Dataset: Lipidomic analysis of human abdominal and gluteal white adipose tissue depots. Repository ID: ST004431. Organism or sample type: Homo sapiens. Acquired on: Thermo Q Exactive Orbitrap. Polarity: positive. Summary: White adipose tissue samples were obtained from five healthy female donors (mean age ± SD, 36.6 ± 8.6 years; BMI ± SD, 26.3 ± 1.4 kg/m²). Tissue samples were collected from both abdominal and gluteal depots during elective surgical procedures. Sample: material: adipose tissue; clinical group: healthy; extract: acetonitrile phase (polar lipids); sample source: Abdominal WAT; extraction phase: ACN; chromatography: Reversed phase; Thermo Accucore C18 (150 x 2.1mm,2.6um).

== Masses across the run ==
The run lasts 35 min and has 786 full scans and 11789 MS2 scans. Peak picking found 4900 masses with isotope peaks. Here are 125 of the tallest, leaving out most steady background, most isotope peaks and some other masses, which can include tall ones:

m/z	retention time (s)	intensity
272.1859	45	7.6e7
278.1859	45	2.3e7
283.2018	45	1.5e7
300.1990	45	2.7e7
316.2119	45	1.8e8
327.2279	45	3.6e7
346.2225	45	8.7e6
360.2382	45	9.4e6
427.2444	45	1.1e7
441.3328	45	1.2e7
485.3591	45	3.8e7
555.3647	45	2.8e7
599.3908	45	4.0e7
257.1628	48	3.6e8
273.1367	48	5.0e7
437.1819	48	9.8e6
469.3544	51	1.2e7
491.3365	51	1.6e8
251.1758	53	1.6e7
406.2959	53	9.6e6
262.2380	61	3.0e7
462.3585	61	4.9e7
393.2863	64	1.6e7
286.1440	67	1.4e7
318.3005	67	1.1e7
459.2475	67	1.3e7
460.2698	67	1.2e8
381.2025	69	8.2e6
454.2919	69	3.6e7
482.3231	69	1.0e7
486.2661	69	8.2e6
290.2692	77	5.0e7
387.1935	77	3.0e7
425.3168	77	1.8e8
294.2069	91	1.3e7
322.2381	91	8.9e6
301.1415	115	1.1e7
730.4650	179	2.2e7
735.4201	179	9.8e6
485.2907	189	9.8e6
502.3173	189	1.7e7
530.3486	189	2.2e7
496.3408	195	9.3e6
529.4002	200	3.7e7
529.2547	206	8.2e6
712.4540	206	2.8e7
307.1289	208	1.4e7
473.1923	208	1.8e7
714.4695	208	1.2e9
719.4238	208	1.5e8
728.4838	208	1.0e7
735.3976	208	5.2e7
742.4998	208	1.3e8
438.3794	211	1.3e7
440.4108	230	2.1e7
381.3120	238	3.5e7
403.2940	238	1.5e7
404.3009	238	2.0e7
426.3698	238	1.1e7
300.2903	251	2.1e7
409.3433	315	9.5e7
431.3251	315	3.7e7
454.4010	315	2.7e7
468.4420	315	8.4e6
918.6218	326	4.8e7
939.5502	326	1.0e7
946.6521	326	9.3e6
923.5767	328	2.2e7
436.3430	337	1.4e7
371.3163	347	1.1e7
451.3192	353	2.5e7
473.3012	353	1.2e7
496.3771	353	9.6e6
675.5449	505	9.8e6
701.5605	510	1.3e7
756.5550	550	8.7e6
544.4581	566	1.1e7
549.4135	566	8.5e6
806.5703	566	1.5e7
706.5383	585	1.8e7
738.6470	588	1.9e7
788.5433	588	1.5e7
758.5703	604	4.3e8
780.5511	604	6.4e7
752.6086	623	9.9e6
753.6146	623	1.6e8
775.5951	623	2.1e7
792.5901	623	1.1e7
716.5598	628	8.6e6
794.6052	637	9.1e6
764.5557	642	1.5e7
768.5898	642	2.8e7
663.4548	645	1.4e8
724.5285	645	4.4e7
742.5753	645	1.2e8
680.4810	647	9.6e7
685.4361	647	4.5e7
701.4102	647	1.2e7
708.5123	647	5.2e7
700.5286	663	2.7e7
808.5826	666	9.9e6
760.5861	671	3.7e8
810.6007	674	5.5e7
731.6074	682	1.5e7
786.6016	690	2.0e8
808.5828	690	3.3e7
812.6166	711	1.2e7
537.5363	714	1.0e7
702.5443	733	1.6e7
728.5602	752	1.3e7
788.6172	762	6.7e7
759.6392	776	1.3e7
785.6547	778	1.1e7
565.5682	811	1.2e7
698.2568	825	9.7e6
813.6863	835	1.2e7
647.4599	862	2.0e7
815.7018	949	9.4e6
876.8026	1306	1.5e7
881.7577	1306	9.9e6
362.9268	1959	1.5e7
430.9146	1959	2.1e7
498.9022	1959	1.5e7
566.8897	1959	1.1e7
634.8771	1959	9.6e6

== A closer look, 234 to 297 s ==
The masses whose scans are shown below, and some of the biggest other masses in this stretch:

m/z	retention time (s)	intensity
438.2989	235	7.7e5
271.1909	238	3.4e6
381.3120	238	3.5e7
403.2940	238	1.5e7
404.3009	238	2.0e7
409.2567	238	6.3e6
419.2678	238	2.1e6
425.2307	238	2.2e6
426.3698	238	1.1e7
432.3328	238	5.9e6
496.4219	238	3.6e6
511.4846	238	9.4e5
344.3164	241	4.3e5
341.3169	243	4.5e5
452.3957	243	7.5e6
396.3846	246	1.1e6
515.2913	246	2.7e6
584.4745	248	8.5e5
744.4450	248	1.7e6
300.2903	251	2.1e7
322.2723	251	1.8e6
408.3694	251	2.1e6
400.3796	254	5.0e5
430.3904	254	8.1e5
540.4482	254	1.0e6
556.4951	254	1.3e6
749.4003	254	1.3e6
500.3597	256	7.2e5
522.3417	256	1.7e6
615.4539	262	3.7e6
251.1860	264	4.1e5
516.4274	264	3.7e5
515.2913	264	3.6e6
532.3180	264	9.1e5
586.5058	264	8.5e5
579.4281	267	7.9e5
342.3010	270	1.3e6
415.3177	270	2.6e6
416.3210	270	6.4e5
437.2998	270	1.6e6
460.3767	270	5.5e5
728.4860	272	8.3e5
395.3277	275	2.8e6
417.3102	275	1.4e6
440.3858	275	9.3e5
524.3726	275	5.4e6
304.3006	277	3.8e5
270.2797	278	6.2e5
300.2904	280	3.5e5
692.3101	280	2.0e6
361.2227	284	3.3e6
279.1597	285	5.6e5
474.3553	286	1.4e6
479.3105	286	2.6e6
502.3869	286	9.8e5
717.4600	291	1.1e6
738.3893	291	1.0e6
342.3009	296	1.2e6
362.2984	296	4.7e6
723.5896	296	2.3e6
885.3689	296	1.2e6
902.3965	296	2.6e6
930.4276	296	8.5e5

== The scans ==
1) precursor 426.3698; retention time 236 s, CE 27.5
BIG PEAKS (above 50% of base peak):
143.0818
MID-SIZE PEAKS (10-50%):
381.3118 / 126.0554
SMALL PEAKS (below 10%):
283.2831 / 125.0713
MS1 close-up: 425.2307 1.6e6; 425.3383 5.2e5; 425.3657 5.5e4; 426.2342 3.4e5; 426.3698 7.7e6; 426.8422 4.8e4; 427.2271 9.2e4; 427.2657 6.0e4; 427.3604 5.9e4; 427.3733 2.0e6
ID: Assigned product ions: 381.3118 C22H41N2O3+, 143.0818 C6H11N2O2+, 126.0554 C6H8NO2+, 125.0713 C6H9N2O+. Ion C24H48N3O3+; neutral C24H47N3O3, RDBE 3; structure open.

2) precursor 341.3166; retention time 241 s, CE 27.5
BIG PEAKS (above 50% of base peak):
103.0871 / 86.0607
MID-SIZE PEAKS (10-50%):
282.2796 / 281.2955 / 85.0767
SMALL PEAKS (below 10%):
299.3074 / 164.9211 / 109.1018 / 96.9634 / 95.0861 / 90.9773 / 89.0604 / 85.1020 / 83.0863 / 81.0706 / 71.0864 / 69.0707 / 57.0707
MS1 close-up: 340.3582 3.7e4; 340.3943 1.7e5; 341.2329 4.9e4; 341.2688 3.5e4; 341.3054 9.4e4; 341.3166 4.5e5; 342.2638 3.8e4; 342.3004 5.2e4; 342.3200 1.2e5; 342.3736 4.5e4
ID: Peaks explained: 103.0871 C4H11N2O+, 86.0607 C4H8NO+. Ion C20H41N2O2+, likely [M+H]+ of C20H40N2O2; structure open. Confidence 0.97.
Candidates for C20H40N2O2 [M+H]+, with the chance of each:
- 20% CCCCCCCCCCCCCCCC(=O)NCCNC(C)=O (in silico)
- 80% other

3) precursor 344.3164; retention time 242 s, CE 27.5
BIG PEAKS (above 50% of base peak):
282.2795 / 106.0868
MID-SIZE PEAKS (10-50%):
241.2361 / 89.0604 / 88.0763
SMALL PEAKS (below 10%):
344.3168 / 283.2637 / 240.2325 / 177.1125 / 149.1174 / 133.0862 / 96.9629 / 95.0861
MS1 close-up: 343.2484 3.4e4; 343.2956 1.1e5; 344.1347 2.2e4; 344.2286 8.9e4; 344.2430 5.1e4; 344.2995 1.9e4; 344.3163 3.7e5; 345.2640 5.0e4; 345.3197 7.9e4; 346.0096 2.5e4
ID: Fragments: 283.2637 C18H35O2+, 282.2795 C18H36NO+, 106.0868 C4H12NO2+, 88.0763 C4H10NO+. Ion C20H42NO3+, likely [M+H]+ of C20H41NO3; structure open. Confidence 0.99. Likely class: Fatty Acyls.
Candidates for C20H41NO3 [M+H]+, with the chance of each:
- 47% N-[2-(2-hydroxyethoxy)ethyl]hexadecanamide, CCCCCCCCCCCCCCCC(=O)NCCOCCO
- 53% other

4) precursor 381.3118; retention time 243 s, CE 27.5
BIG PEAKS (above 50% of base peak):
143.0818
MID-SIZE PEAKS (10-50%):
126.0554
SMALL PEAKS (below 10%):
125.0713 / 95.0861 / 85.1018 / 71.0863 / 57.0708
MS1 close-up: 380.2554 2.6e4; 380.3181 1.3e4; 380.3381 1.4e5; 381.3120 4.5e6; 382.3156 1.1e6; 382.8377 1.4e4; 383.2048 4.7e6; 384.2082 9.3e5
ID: Assigned product ions: 143.0818 C6H11N2O2+, 126.0554 C6H8NO2+. Ion formula C22H41N2O3+; adduct and structure open. Confidence 0.95.

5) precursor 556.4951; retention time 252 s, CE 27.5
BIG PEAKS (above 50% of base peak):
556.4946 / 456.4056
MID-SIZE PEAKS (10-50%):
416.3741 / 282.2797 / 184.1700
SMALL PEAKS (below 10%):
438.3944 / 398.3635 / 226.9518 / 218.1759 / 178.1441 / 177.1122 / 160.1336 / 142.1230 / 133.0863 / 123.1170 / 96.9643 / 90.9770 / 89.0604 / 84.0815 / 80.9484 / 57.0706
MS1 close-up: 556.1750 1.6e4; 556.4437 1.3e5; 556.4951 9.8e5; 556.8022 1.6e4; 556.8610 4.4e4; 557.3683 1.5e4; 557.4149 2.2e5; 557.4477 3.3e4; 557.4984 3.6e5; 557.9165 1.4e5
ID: Peaks explained: 456.4056 C27H54NO4+, 184.1700 C11H22NO+. Tentative composition C33H66NO5+. Confidence 0.89.

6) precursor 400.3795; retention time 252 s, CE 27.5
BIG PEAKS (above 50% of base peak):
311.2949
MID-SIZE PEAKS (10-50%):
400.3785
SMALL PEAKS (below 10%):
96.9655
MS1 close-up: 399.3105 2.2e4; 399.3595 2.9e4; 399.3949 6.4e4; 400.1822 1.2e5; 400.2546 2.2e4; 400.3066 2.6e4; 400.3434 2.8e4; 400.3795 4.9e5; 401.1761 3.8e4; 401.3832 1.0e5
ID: Ion formula C24H50NO3+; adduct and structure open. Confidence 0.96.

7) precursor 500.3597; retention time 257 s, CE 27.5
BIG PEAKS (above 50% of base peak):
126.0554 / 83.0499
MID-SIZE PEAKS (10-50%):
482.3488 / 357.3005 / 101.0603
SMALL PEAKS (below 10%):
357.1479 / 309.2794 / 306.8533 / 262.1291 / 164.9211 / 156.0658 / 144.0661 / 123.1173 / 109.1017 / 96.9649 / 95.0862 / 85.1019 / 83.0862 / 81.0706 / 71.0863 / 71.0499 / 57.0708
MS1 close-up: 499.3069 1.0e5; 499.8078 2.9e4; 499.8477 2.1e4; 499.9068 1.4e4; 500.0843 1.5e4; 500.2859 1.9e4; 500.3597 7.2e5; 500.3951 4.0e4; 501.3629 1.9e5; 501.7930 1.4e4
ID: Fragment formulas: 482.3488 C27H48NO6+, 357.3005 C21H41O4+, 126.0554 C6H8NO2+, 83.0499 C5H7O+. Level 4: C27H49NO7 | [M+H]+.

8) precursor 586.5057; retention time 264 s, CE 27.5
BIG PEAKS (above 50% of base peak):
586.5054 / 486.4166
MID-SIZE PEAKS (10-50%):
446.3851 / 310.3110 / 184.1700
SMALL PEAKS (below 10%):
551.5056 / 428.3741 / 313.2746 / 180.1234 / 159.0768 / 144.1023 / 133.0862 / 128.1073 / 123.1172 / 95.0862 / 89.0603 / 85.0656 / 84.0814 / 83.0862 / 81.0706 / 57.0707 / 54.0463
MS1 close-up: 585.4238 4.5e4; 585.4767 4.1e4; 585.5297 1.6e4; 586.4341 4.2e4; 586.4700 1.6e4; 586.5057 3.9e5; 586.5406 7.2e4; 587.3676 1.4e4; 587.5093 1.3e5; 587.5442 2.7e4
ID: Assigned ions: 486.4166 C28H56NO5+, 446.3851 C25H52NO5+. Ion formula C34H68NO6+; adduct and structure open. Confidence 0.90.

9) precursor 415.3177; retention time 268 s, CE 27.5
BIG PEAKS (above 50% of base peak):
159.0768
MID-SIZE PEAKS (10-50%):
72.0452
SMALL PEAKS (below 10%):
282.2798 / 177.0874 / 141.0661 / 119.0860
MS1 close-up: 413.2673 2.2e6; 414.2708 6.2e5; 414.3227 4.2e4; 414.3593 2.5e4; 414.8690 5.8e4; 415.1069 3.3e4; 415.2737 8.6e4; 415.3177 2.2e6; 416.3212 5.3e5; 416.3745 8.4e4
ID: Ranked ion formulas (unconfirmed): C22H43N2O5+, score 0.85. The first would be C22H42N2O5 as [M+H]+. If C22H43N2O5+: assigned product ions: 159.0768 C6H11N2O3+, 141.0661 C6H9N2O2+, 72.0452 C3H6NO+.

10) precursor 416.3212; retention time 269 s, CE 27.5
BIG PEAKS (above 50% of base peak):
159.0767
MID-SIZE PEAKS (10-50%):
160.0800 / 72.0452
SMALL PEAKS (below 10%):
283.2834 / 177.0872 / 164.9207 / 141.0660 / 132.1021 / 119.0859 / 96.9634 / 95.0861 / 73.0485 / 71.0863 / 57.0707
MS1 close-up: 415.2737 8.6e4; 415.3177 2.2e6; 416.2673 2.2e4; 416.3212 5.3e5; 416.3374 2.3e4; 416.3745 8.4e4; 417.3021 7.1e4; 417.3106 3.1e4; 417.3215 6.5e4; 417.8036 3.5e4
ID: Low-mass fragments fit 159.0767 C6H11N2O3+, 72.0452 C3H6NO+.

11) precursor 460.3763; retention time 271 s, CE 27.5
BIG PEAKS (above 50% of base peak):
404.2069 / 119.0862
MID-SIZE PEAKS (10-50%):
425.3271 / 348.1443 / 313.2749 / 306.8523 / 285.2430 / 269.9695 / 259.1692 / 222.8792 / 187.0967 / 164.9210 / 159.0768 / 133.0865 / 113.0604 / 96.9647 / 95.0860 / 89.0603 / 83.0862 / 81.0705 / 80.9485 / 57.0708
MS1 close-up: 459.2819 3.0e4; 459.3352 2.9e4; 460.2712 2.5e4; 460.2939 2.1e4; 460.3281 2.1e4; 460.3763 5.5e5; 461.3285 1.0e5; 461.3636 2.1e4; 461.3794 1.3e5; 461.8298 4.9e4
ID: Low-mass fragments fit 159.0768 C6H11N2O3+, 133.0865 C6H13O3+, 119.0862 C9H11+, 89.0603 C4H9O2+, 81.0705 C6H9+.

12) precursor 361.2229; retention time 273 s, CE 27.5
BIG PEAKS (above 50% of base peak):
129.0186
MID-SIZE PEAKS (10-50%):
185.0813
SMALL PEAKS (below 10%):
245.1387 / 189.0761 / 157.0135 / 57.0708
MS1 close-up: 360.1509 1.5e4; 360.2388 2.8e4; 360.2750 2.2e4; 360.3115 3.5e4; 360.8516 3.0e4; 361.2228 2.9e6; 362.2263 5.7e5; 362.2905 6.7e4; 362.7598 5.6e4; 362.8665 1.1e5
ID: Peaks explained: 185.0813 C9H13O4+, 129.0186 C5H5O4+. [M+H]+, C18H32O7, CCCCOC(=O)CC(O)(CC(=O)OCCCC)C(=O)OCCCC, Tributyl citrate [level 2]. Class: Organic acids and derivatives > Carboxylic acids and derivatives.

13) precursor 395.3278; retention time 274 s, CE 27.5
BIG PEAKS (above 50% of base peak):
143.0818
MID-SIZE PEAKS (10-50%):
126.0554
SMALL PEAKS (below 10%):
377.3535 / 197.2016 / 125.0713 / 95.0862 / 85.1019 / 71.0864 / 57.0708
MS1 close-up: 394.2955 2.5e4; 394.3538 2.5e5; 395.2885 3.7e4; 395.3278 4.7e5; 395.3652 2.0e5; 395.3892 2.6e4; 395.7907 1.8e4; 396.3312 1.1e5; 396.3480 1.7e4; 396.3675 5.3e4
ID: Fragments: 143.0818 C6H11N2O2+, 126.0554 C6H8NO2+, 125.0713 C6H9N2O+. Formula only (level 4): C23H42N2O3, [M+H]+.

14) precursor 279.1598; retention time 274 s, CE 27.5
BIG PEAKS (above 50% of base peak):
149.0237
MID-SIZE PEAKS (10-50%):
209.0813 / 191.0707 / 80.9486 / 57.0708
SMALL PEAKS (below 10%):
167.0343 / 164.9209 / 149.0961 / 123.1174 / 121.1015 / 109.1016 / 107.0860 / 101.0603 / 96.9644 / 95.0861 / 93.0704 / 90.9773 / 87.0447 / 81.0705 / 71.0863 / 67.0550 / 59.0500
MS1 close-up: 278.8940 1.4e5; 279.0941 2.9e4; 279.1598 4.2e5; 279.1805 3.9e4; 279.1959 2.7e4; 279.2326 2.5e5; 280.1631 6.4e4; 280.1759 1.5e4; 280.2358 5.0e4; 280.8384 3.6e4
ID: Assigned ions: 209.0813 C11H13O4+, 191.0707 C11H11O3+, 167.0343 C8H7O4+, 149.0237 C8H5O3+, 81.0705 C6H9+, 57.0708 C4H9+. Ion C16H23O4+, likely [M+H]+ of C16H22O4; structure open. Confidence 0.95. Likely class: Benzene and substituted derivatives.
Candidates for C16H22O4 [M+H]+, with the chance of each:
- 6% 2-O-pentan-2-yl 1-O-propyl benzene-1,2-dicarboxylate, CCCOC(=O)c1ccccc1C(=O)OC(C)CCC
- 4% Dibutyl phthalate, CCCCOC(=O)c1ccccc1C(=O)OCCCC
- 3% Diisobutyl phthalate, CC(C)COC(=O)c1ccccc1C(=O)OCC(C)C
- 87% other

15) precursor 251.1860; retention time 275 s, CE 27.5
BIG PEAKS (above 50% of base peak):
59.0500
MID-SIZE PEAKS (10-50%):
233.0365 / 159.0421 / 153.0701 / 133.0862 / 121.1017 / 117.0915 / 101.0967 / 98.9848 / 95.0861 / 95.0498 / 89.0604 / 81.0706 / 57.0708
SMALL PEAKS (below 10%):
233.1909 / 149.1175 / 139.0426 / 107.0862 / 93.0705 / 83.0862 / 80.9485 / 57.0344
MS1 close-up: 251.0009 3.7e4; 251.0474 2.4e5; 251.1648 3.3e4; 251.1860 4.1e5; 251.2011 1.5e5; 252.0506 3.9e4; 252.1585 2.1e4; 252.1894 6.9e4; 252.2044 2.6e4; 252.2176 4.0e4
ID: Assigned product ions: 101.0967 C6H13O+, 89.0604 C4H9O2+, 59.0500 C3H7O+. Ion C12H27O5+, likely [M+H]+ of C12H26O5; structure open. Confidence 0.96.

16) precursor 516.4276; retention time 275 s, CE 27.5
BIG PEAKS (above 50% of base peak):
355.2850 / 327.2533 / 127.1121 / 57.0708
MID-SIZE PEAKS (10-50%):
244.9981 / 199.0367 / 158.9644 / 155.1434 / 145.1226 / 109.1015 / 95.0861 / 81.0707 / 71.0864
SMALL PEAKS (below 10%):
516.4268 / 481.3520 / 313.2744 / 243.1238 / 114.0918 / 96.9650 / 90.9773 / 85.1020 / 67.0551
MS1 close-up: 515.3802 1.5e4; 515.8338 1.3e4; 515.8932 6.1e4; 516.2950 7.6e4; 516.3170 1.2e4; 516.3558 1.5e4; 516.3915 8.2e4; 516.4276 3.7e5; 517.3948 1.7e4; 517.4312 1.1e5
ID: Fragments: 355.2850 C21H39O4+, 155.1434 C10H19O+, 145.1226 C8H17O2+, 127.1121 C8H15O+, 95.0861 C7H11+, 57.0708 C4H9+. Ion C29H58NO6+, likely [M+NH4]+ of C29H54O6; structure open. Confidence 0.96. Likely class: Glycerolipids.

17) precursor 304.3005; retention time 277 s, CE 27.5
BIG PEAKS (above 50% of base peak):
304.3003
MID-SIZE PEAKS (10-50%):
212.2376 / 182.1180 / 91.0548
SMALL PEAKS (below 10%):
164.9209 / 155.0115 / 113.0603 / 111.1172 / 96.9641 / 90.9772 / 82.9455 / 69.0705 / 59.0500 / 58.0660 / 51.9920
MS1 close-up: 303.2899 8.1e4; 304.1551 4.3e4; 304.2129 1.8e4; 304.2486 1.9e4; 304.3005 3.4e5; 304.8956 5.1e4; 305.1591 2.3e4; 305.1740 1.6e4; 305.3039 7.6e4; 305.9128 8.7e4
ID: Assigned ions: 212.2376 C14H30N+, 91.0548 C7H7+, 58.0660 C3H8N+. Benzododecinium, CCCCCCCCCCCC[N+](C)(C)Cc1ccccc1 or a close isomer (C21H38N, [M]+). Confidence 0.99. Likely class: Benzene and substituted derivatives.

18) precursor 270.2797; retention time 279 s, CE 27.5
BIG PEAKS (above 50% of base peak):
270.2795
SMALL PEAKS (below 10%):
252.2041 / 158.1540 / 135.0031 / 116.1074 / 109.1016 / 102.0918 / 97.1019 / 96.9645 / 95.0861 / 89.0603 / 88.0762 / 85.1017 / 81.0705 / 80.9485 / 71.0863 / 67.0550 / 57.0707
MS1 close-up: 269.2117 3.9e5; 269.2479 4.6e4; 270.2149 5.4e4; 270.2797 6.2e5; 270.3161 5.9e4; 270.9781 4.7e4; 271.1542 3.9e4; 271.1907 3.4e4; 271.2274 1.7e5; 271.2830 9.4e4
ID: Assigned ions: 158.1540 C9H20NO+, 116.1074 C6H14NO+, 102.0918 C5H12NO+, 88.0762 C4H10NO+, 71.0863 C5H11+, 57.0707 C4H9+. Ion formula C17H36NO+; adduct and structure open. Confidence 0.96.
Candidates for C17H35NO [M+H]+, with the chance of each:
- 13% Heptadecanamide, CCCCCCCCCCCCCCCCC(N)=O
- 4% N-Methyl hexadecanamide, CCCCCCCCCCCCCCCC(=O)NC
- 83% other

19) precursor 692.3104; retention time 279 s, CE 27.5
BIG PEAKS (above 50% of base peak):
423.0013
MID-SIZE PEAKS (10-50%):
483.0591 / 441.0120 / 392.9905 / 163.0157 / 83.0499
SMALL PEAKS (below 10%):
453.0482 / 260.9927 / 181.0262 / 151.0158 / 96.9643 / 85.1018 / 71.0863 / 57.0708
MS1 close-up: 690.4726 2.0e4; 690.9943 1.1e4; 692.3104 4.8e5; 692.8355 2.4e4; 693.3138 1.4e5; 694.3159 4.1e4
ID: Low-mass fragments fit 83.0499 C5H7O+. Ranked ion formulas (unconfirmed): C33H53NNaO9P2+, score 0.11.

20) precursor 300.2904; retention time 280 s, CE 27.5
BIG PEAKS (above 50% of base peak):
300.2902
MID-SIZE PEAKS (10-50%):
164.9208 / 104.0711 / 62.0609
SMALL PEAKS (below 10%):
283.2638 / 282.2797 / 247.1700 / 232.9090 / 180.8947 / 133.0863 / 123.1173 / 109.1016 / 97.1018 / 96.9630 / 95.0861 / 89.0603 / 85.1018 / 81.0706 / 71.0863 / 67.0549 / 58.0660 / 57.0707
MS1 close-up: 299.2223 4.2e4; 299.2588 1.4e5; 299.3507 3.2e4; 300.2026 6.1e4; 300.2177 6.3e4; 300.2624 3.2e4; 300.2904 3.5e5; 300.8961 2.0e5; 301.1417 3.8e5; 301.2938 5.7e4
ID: Peaks explained: 104.0711 C4H10NO2+, 95.0861 C7H11+, 71.0863 C5H11+, 62.0609 C2H8NO+, 58.0660 C3H8N+, 57.0707 C4H9+. [M+H]+ of NAE 16:0, C18H37NO2 (rule-based lipid annotation). The spectrum gives chain length, not branching or attachment site.

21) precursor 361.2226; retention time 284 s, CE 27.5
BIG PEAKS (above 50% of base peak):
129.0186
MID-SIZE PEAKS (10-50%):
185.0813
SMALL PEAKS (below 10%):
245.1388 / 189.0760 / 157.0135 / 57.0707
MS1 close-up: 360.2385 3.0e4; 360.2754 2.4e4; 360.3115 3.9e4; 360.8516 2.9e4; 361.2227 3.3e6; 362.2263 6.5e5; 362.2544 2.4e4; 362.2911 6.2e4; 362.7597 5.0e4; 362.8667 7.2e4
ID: Fragments: 185.0813 C9H13O4+, 157.0135 C6H5O5+, 129.0186 C5H5O4+, 57.0707 C4H9+. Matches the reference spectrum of Tributyl citrate. Formula C18H32O7, ion [M+H]+, structure CCCCOC(=O)CC(O)(CC(=O)OCCCC)C(=O)OCCCC. Class: Organic acids and derivatives > Carboxylic acids and derivatives.

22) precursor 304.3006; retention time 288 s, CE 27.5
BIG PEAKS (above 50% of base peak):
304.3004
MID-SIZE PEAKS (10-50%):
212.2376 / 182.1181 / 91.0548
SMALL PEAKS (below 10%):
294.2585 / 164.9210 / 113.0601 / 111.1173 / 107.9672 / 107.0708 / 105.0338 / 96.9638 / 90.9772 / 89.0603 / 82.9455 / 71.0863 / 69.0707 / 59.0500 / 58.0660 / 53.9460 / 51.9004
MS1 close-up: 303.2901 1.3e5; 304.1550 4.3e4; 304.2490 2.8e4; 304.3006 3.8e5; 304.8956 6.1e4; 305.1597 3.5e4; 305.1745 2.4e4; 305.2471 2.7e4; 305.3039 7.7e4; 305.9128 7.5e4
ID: Fragment formulas: 212.2376 C14H30N+, 91.0548 C7H7+. Benzododecinium, CCCCCCCCCCCC[N+](C)(C)Cc1ccccc1 or a close isomer (C21H38N, [M]+). Confidence 0.98. Likely class: Benzene and substituted derivatives.

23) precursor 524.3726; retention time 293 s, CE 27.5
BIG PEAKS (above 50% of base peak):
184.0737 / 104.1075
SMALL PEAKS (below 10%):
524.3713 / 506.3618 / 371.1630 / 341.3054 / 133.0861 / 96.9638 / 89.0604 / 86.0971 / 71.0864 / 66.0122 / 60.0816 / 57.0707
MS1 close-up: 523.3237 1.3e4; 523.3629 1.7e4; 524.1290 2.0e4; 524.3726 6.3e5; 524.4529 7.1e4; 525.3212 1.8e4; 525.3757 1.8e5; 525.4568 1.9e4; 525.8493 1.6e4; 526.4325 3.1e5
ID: Peaks explained: 506.3618 C26H53NO6P+, 184.0737 C5H15NO4P+, 104.1075 C5H14NO+, 86.0971 C5H12N+. lysophosphatidylcholine; LPC 18:0; C26H54NO7P; [M+H]+. The spectrum gives chain length, not branching or attachment site.

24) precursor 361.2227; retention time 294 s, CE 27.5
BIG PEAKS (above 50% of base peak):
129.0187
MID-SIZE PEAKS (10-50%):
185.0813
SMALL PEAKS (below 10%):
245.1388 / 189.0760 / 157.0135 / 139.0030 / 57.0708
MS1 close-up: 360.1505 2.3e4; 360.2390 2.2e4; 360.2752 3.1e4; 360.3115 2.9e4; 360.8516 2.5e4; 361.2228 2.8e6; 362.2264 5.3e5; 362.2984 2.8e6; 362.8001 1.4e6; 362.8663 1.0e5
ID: Peaks explained: 185.0813 C9H13O4+, 157.0135 C6H5O5+, 129.0187 C5H5O4+. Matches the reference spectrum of Tributyl citrate. Formula C18H32O7, ion [M+H]+, structure CCCCOC(=O)CC(O)(CC(=O)OCCCC)C(=O)OCCCC. Class: Organic acids and derivatives / Carboxylic acids and derivatives.

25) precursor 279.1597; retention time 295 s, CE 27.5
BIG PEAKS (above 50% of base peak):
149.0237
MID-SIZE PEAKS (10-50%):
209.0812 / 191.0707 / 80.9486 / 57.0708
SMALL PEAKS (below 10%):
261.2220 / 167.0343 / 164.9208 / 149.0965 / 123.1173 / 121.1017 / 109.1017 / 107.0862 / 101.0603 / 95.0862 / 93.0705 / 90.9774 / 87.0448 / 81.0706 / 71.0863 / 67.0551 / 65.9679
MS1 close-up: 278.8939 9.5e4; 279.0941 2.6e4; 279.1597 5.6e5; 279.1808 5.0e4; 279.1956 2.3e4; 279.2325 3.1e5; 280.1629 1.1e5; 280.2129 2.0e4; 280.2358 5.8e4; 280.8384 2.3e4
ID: Ion C16H23O4+, likely [M+H]+ of C16H22O4; structure open. Confidence 0.96. Likely class: Benzene and substituted derivatives.
Candidates for C16H22O4 [M+H]+, with the chance of each:
- 6% 2-O-pentan-2-yl 1-O-propyl benzene-1,2-dicarboxylate, CCCOC(=O)c1ccccc1C(=O)OC(C)CCC
- 4% Dibutyl phthalate, CCCCOC(=O)c1ccccc1C(=O)OCCCC
- 3% Diisobutyl phthalate, CC(C)COC(=O)c1ccccc1C(=O)OCC(C)C
- 87% other

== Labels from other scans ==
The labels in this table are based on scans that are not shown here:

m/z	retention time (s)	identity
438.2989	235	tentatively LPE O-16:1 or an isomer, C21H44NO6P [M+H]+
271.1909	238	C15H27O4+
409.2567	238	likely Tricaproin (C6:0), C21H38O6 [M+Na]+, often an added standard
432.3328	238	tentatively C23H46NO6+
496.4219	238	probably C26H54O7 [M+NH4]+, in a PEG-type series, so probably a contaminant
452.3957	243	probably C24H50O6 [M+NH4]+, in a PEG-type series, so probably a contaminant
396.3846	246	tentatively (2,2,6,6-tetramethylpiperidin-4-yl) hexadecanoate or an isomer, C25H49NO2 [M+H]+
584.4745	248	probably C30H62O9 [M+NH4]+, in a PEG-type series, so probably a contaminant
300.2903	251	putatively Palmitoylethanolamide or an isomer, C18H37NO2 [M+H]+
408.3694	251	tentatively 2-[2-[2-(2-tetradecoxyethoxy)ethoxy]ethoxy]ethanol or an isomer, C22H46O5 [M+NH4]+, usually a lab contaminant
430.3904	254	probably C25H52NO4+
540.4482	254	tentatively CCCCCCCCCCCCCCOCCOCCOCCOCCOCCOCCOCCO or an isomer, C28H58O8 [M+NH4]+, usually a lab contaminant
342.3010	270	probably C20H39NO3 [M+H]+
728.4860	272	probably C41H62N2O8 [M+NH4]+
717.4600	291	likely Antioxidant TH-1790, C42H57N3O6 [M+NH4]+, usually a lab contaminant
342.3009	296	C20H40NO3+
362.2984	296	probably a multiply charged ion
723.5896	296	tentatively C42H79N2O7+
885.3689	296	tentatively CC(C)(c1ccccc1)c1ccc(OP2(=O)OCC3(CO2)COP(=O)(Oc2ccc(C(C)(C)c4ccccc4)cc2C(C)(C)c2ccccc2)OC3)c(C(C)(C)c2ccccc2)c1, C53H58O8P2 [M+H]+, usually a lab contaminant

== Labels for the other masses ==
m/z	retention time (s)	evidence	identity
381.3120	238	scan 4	C22H41N2O3+, which with 403.2940 and 419.2678 fits [M+H]+ of C22H40N2O3
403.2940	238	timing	probably [M+Na]+ of the molecule that gives 381.3120 (C22H40N2O3)
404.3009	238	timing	probably [M+NH4]+ of the molecule that gives 409.2567 (likely Tricaproin (C6:0)), often an added standard
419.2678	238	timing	probably [M+K]+ of the molecule that gives 381.3120 (C22H40N2O3)
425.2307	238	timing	probably [M+K]+ of the molecule that gives 409.2567 (likely Tricaproin (C6:0)), often an added standard
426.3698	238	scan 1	C24H48N3O3+
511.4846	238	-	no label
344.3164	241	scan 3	probably C20H41NO3 [M+H]+
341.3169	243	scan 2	probably C20H40N2O2 [M+H]+
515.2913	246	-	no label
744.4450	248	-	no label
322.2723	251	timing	probably [M+Na]+ of the molecule that gives 300.2903 (putatively Palmitoylethanolamide or an isomer)
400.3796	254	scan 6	C24H50NO3+
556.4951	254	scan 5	tentatively C33H66NO5+
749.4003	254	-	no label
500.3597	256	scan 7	probably C27H49NO7 [M+H]+
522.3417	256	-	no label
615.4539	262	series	probably a PEG-type polymer or detergent, in a series 44.026 Da apart in neutral mass
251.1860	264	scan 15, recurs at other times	probably C12H26O5 [M+H]+ (perhaps background, or a peak's tail)
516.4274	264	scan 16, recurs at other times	probably C29H54O6 [M+NH4]+ (perhaps background, or a peak's tail)
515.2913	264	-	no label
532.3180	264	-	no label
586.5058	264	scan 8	C34H68NO6+
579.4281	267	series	probably a PEG-type polymer or detergent, in a series 44.026 Da apart in neutral mass
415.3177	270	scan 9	no label
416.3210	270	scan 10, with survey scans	probably an isotope peak of 415.3177
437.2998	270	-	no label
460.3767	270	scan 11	no label
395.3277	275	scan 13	probably C23H42N2O3 [M+H]+
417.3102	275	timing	probably [M+Na]+ of the molecule that gives 395.3277 (C23H42N2O3)
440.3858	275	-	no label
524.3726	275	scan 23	LPC 18:0, C26H54NO7P [M+H]+
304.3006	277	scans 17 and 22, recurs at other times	Benzododecinium or an isomer, C21H38N [M]+, usually a lab contaminant (perhaps background, or a peak's tail)
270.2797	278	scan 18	C17H36NO+
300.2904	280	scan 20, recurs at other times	NAE 16:0, C18H37NO2 [M+H]+ (perhaps background, or a peak's tail)
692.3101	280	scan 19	no label
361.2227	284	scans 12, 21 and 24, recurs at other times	putatively Tributyl citrate, C18H32O7 [M+H]+, usually a lab contaminant (perhaps background, or a peak's tail)
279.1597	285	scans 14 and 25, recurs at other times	probably C16H22O4 [M+H]+ (perhaps background, or a peak's tail)
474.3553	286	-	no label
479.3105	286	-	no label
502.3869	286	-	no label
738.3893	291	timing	probably [M+K]+ of the molecule that gives 717.4600 (likely Antioxidant TH-1790), usually a lab contaminant
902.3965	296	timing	probably [M+NH4]+ of the molecule that gives 885.3689 (C53H58O8P2), usually a lab contaminant
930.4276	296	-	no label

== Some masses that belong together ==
- At 238 s, 3 masses probably come from one molecule, likely Tricaproin (C6:0) (C21H38O6), often an added standard: 409.2567 [M+Na]+, 404.3009 [M+NH4]+ and 425.2307 [M+K]+.
- At 238 s, 3 masses probably come from one molecule, C22H40N2O3: 381.3120 [M+H]+, 403.2940 [M+Na]+ and 419.2678 [M+K]+.
- At 251 s, 2 masses probably come from one molecule, putatively Palmitoylethanolamide or an isomer (C18H37NO2): 300.2903 [M+H]+ and 322.2723 [M+Na]+.
- At 275 s, 2 masses probably come from one molecule, C23H42N2O3: 395.3277 [M+H]+ and 417.3102 [M+Na]+.
- At 291 s, 2 masses probably come from one molecule, likely Antioxidant TH-1790 (C42H57N3O6), usually a lab contaminant: 717.4600 [M+NH4]+ and 738.3893 [M+K]+.
- At 296 s, 2 masses probably come from one molecule, tentatively CC(C)(c1ccccc1)c1ccc(OP2(=O)OCC3(CO2)COP(=O)(Oc2ccc(C(C)(C)c4ccccc4)cc2C(C)(C)c2ccccc2)OC3)c(C(C)(C)c2ccccc2)c1 (C53H58O8P2), usually a lab contaminant: 885.3689 [M+H]+ and 902.3965 [M+NH4]+.